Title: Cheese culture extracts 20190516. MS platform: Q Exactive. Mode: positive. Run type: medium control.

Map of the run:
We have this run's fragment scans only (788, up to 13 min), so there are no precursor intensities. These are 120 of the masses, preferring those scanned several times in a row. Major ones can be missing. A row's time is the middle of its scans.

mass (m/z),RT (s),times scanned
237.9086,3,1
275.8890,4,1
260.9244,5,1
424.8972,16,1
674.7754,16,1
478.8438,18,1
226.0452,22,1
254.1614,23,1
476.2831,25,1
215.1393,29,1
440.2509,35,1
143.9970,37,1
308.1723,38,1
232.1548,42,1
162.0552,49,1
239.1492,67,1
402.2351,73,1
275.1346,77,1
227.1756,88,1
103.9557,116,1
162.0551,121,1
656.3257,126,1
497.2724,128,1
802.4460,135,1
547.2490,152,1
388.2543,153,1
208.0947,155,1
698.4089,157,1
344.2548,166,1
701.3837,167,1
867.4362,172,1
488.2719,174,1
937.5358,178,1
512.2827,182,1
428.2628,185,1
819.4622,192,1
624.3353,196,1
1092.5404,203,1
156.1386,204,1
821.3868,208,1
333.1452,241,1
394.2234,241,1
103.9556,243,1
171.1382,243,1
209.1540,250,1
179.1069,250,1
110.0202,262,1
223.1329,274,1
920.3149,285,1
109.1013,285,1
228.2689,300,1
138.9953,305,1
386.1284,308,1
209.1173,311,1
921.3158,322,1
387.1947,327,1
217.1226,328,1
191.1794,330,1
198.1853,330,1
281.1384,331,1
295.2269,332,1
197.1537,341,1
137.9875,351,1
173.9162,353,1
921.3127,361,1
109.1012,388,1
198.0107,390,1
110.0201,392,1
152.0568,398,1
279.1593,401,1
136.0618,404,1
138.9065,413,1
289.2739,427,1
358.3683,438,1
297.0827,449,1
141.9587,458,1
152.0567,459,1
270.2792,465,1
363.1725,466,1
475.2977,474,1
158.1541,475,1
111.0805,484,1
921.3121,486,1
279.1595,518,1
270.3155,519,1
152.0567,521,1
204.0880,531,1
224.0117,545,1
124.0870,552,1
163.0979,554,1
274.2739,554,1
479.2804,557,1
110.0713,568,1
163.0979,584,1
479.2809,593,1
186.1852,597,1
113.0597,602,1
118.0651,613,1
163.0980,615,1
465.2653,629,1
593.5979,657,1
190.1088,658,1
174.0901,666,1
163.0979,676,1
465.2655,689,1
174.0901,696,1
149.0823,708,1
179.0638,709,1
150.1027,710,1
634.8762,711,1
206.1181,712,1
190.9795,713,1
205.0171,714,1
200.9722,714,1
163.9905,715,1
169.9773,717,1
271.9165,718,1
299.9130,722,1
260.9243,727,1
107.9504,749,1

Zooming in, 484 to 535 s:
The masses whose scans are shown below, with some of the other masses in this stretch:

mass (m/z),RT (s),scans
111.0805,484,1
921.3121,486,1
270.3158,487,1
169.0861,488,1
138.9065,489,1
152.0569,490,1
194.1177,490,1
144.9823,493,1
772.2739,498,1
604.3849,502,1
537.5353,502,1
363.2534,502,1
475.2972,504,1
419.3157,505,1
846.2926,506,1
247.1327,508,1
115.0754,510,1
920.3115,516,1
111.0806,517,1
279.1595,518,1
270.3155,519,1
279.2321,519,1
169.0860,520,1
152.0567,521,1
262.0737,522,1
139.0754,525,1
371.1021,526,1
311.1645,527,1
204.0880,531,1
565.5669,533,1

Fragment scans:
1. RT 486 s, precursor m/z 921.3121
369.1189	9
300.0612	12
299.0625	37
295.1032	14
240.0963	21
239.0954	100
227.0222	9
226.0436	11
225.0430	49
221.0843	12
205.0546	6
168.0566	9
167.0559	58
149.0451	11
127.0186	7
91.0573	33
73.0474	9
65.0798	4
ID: Reads as siloxane background ion.

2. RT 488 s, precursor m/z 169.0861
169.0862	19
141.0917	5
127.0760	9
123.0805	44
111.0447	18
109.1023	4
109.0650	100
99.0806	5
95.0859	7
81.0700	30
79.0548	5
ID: Likely formula C9H12O3 ([M+H]+, ion C9H13O3+).
Assigned peaks:
79.0548 C6H7+ (C3H6O3 lost)
81.0700 C6H9+ (C3H4O3 lost)
95.0859 C7H11+ (C2H2O3 lost)
99.0806 C6H11O+ (C3H2O2 lost)
109.0650 C7H9O+ (C2H4O2 lost)
111.0447 C6H7O2+ (C3H6O lost)
123.0805 C8H11O+ (CH2O2 lost)
127.0760 C7H11O2+ (C2H2O lost)
141.0917 C8H13O2+ (CO lost)
169.0862 C9H13O3+ precursor
Structure candidates for C9H12O3 [M+H]+, most likely first:
3-methyl-2-(3-oxobutyl)-2H-furan-5-one, CC(=O)CCC1OC(=O)C=C1C (0.14)
3,5-dimethyl-5-(2-oxopropyl)furan-2-one, CC(=O)CC1(C)C=C(C)C(=O)O1 (0.14)
CC(=O)CCC1=C(C)COC1=O (in silico) (0.05)
none of these (0.67)

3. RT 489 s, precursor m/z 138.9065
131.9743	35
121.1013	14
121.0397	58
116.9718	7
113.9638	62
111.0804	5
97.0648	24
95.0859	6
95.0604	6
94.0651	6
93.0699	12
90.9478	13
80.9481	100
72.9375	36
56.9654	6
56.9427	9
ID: Reads as inorganic or metal-containing ion.

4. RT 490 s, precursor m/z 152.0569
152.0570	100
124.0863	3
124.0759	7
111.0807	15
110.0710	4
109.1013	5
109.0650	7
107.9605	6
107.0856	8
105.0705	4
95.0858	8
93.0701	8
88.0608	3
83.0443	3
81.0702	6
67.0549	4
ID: Formula: undetermined. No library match.

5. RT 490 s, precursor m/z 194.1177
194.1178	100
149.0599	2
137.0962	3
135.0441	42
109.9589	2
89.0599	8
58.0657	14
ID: Composition C11H16NO2+; not identified further.
Assigned peaks:
58.0657 C3H8N+
135.0441 C8H7O2+ (C3H9N lost)
137.0962 C9H13O+ (C2H3NO lost)
149.0599 C9H9O2+ (C2H7N lost)
194.1178 C11H16NO2+ precursor
Structure candidates for C11H16NO2 [M]+, most likely first:
(4-carboxyphenyl)methyl-trimethylazanium, C[N+](C)(C)Cc1ccc(C(=O)O)cc1 (0.15)
none of these (0.85)

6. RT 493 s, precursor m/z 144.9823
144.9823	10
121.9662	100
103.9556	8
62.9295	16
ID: Reads as inorganic or metal-containing ion.

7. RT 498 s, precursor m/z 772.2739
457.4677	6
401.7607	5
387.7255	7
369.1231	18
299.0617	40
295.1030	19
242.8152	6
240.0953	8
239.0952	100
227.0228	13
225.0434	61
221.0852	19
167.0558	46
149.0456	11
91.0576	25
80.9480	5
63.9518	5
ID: Reads as siloxane background ion.

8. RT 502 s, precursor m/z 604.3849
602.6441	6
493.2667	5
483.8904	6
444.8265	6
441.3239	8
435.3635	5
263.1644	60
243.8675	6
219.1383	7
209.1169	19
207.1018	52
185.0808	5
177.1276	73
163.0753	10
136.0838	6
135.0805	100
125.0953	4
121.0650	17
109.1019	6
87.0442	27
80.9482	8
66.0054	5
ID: Likely formula C34H50O8 ([M+NH4]+, ion C34H54NO8+).
Assigned peaks:
87.0442 C4H7O2+
109.1019 C8H13+
121.0650 C8H9O+
125.0953 C8H13O+
135.0805 C9H11O+
163.0753 C10H11O2+
177.1276 C12H17O+
185.0808 C9H13O4+
207.1018 C12H15O3+
209.1169 C12H17O3+
219.1383 C14H19O2+
263.1644 C16H23O3+
435.3635 C31H47O+

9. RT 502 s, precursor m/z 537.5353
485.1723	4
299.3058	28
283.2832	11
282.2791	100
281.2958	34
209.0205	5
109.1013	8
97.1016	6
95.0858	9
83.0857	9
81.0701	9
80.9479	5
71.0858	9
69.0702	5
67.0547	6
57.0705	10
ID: Likely formula C34H68N2O2 ([M+H]+, ion C34H69N2O2+).
Assigned peaks:
57.0705 C4H9+
67.0547 C5H7+
69.0702 C5H9+
71.0858 C5H11+
81.0701 C6H9+
83.0857 C6H11+
95.0858 C7H11+
97.1016 C7H13+
109.1013 C8H13+
281.2958 C18H37N2+
282.2791 C18H36NO+
299.3058 C18H39N2O+
Structure candidates for C34H68N2O2 [M+H]+, most likely first:
N-[2-(hexadecanoylamino)ethyl]hexadecanamide, CCCCCCCCCCCCCCCC(=O)NCCNC(=O)CCCCCCCCCCCCCCC (0.40)
2-hexyl-N-[2-(2-hexyldecanoylamino)ethyl]decanamide, CCCCCCCCC(CCCCCC)C(=O)NCCNC(=O)C(CCCCCC)CCCCCCCC (0.04)
none of these (0.56)

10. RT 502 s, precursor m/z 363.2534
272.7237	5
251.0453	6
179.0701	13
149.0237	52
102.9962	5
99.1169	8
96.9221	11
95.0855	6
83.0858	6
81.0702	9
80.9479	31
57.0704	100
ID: Tentatively Diheptyl phthalate, CCCCCCCOC(=O)c1ccccc1C(=O)OCCCCCCC or a related isomer (C22H34O4, [M+H]+).
Assigned peaks:
57.0704 C4H9+
81.0702 C6H9+
83.0858 C6H11+
95.0855 C7H11+
99.1169 C7H15+
149.0237 C8H5O3+
179.0701 C10H11O3+

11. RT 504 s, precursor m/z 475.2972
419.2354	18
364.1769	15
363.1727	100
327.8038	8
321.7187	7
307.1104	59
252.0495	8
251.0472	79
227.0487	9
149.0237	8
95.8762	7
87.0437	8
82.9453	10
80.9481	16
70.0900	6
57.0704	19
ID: Likely formula C28H43O4P ([M+H]+, ion C28H44O4P+).
Assigned peaks:
57.0704 C4H9+
251.0472 C12H12O4P+
307.1104 C16H20O4P+
363.1727 C20H28O4P+
419.2354 C24H36O4P+ (C4H8 lost)

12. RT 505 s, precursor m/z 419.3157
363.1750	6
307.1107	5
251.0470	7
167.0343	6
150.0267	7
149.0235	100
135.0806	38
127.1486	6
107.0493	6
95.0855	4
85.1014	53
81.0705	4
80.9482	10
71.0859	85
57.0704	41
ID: Formula only (level 4): ion C26H43O4+; adduct uncertain.
Assigned peaks:
57.0704 C4H9+
71.0859 C5H11+
81.0705 C6H9+
85.1014 C6H13+
95.0855 C7H11+
107.0493 C7H7O+
127.1486 C9H19+
135.0806 C9H11O+
149.0235 C8H5O3+
167.0343 C8H7O4+

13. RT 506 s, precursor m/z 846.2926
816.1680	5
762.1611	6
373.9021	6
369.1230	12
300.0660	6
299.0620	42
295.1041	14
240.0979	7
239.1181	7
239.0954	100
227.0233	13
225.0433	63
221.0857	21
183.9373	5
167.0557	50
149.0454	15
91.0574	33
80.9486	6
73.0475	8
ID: Reads as siloxane background ion.

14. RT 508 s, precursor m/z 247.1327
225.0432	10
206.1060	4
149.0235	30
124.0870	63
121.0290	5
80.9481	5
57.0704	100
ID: Best ion formula, uncertain: C15H19O3+.
Assigned peaks:
57.0704 C4H9+
121.0290 C7H5O2+
149.0235 C8H5O3+ (C7H14 lost)

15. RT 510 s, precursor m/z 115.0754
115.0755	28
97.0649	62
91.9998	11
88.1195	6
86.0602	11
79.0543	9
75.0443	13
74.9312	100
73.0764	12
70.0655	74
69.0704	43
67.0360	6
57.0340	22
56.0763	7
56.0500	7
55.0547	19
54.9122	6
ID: Precursor loses H2O to 97.0649, CH2O2 to 69.0704, C2H4O2 to 55.0547. By mass alone: 97.0649 C6H9O+, 86.0602 C4H8NO+, 75.0443 C3H7O2+, 73.0764 C3H9N2+, 70.0655 C4H8N+, 69.0704 C5H9+, 57.0340 C3H5O+, 56.0500 C3H6N+, 55.0547 C4H7+. Often a marker: 70.0655 (proline immonium); isomers are possible. Formula: undetermined. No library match.

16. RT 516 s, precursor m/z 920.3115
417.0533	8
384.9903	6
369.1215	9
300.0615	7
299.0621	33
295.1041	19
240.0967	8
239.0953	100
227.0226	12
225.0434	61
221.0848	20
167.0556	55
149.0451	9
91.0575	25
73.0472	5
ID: Reads as siloxane background ion.

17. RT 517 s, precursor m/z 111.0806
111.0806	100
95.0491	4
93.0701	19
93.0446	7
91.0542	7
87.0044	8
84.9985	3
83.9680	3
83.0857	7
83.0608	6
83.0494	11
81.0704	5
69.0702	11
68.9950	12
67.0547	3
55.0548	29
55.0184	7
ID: Composition C7H11O+; not identified further.
Assigned peaks:
55.0184 C3H3O+ (C4H8 lost)
55.0548 C4H7+ (C3H4O lost)
67.0547 C5H7+ (C2H4O lost)
69.0702 C5H9+ (C2H2O lost)
81.0704 C6H9+ (CH2O lost)
83.0494 C5H7O+ (C2H4 lost)
83.0857 C6H11+ (CO lost)
93.0701 C7H9+ (H2O lost)
95.0491 C6H7O+ (CH4 lost)
111.0806 C7H11O+ precursor

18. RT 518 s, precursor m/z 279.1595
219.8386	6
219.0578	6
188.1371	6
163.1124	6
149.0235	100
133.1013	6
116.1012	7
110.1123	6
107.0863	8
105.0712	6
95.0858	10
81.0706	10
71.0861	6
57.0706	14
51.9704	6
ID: Likely formula C16H22O4 ([M+H]+, ion C16H23O4+).
Assigned peaks:
57.0706 C4H9+
71.0861 C5H11+
81.0706 C6H9+
95.0858 C7H11+
107.0863 C8H11+
133.1013 C10H13+
149.0235 C8H5O3+
163.1124 C11H15O+
Structure candidates for C16H22O4 [M+H]+, most likely first:
Dibutyl phthalate, CCCCOC(=O)c1ccccc1C(=O)OCCCC (0.20)
Diisobutyl phthalate, CC(C)COC(=O)c1ccccc1C(=O)OCC(C)C (0.07)
MEHP, CCCCC(CC)COC(=O)c1ccccc1C(=O)O (0.07)
Octyl hydrogen phthalate, CCCCCCCCOC(=O)c1ccccc1C(=O)O (0.05)
none of these (0.61)

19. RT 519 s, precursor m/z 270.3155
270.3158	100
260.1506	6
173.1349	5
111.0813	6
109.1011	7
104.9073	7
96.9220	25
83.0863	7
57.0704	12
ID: Best ion formula, uncertain: C18H40N+.

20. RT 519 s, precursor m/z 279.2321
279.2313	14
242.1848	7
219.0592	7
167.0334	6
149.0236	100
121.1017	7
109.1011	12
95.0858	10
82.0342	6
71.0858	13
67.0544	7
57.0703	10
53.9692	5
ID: Composition C18H31O2+; not identified further. Some main peaks are unassigned, so the spectrum may be mixed.

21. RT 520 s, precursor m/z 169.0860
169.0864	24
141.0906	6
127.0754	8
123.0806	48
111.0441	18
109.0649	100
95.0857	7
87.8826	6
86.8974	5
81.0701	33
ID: Likely formula C9H12O3 ([M+H]+, ion C9H13O3+).
Assigned peaks:
81.0701 C6H9+ (C3H4O3 lost)
95.0857 C7H11+ (C2H2O3 lost)
109.0649 C7H9O+ (C2H4O2 lost)
111.0441 C6H7O2+ (C3H6O lost)
123.0806 C8H11O+ (CH2O2 lost)
127.0754 C7H11O2+ (C2H2O lost)
141.0906 C8H13O2+ (CO lost)
169.0864 C9H13O3+ precursor
Structure candidates for C9H12O3 [M+H]+, most likely first:
3-methyl-2-(3-oxobutyl)-2H-furan-5-one, CC(=O)CCC1OC(=O)C=C1C (0.14)
3,5-dimethyl-5-(2-oxopropyl)furan-2-one, CC(=O)CC1(C)C=C(C)C(=O)O1 (0.14)
CC(=O)CCC1=C(C)COC1=O (in silico) (0.05)
none of these (0.67)

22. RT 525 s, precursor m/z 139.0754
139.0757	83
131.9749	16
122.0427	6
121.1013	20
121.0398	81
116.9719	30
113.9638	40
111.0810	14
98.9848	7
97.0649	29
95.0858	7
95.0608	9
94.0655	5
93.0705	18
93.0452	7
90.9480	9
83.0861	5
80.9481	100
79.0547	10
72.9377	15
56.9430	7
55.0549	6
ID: Composition C8H11O2+; not identified further. Some main peaks are unassigned, so the spectrum may be mixed.

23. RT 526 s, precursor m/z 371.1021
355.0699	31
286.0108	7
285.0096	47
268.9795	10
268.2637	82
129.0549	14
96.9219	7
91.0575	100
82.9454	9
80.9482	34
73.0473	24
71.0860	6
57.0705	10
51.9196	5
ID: By mass alone: 129.0549 C6H9O3+, 71.0860 C5H11+, 57.0705 C4H9+. Formula: undetermined. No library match.

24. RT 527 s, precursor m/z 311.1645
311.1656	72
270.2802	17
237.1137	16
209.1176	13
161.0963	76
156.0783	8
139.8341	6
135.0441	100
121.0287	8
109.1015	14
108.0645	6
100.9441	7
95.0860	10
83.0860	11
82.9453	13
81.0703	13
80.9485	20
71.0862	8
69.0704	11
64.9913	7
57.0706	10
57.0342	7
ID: [M+H]+ of C20H22O3; best candidate, uncertain: Avobenzone, COc1ccc(C(=O)CC(=O)c2ccc(C(C)(C)C)cc2)cc1. Likely class: Linear 1,3-diarylpropanoids.
Assigned peaks:
57.0342 C3H5O+
57.0706 C4H9+
69.0704 C5H9+
71.0862 C5H11+
81.0703 C6H9+
83.0860 C6H11+
95.0860 C7H11+
109.1015 C8H13+
121.0287 C7H5O2+
135.0441 C8H7O2+
161.0963 C11H13O+
209.1176 C12H17O3+
311.1656 C20H23O3+ precursor
Structure candidates for C20H22O3 [M+H]+, most likely first:
Avobenzone, COc1ccc(C(=O)CC(=O)c2ccc(C(C)(C)C)cc2)cc1 (0.58)
none of these (0.42)

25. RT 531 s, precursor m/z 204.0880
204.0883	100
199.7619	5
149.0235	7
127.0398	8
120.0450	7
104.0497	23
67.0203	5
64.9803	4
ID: By mass alone: 127.0398 C6H7O3+. Formula: undetermined. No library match.

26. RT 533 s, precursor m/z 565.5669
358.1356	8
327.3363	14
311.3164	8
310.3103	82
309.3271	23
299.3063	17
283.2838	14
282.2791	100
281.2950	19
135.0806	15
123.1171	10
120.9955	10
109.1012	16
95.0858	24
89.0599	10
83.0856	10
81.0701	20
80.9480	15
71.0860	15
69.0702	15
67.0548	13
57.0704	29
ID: Likely formula C36H72N2O2 ([M+H]+, ion C36H73N2O2+).
Assigned peaks:
57.0704 C4H9+
67.0548 C5H7+
69.0702 C5H9+
71.0860 C5H11+
81.0701 C6H9+
83.0856 C6H11+
95.0858 C7H11+
109.1012 C8H13+
123.1171 C9H15+
135.0806 C9H11O+
281.2950 C18H37N2+
282.2791 C18H36NO+
299.3063 C18H39N2O+
309.3271 C20H41N2+
310.3103 C20H40NO+
327.3363 C20H43N2O+

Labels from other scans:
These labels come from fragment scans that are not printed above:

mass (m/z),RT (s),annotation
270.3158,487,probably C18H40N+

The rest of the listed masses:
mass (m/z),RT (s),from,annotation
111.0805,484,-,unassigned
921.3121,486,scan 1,probably a siloxane background ion
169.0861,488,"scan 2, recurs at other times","probably C9H12O3 [M+H]+ (perhaps background, or a peak's tail)"
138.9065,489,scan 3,probably an inorganic or metal-containing ion
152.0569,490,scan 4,unassigned
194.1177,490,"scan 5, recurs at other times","C11H16NO2+ (perhaps background, or a peak's tail)"
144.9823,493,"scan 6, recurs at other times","probably an inorganic or metal-containing ion (perhaps background, or a peak's tail)"
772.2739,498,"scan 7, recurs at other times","probably a siloxane background ion (perhaps background, or a peak's tail)"
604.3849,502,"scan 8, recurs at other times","probably C34H50O8 [M+NH4]+ (perhaps background, or a peak's tail)"
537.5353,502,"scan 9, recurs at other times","probably C34H68N2O2 [M+H]+ (perhaps background, or a peak's tail)"
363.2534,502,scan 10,"tentatively Diheptyl phthalate or an isomer, C22H34O4 [M+H]+, usually a lab contaminant"
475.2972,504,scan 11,probably C28H43O4P [M+H]+
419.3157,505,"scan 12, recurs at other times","C26H43O4+ (perhaps background, or a peak's tail)"
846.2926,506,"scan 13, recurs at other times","probably a siloxane background ion (perhaps background, or a peak's tail)"
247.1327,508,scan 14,tentatively C15H19O3+
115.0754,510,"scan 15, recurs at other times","unassigned (perhaps background, or a peak's tail)"
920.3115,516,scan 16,probably a siloxane background ion
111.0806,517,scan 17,C7H11O+
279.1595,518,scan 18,probably C16H22O4 [M+H]+
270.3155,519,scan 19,tentatively C18H40N+
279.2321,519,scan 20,probably C18H31O2+ (the spectrum may be mixed)
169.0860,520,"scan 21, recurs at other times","probably C9H12O3 [M+H]+ (perhaps background, or a peak's tail)"
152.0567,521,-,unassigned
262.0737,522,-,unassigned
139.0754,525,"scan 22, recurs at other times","probably C8H11O2+ (the spectrum may be mixed) (perhaps background, or a peak's tail)"
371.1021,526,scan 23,unassigned
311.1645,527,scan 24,"tentatively Avobenzone, C20H22O3 [M+H]+"
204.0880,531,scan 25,unassigned
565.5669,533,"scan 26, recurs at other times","probably C36H72N2O2 [M+H]+ (perhaps background, or a peak's tail)"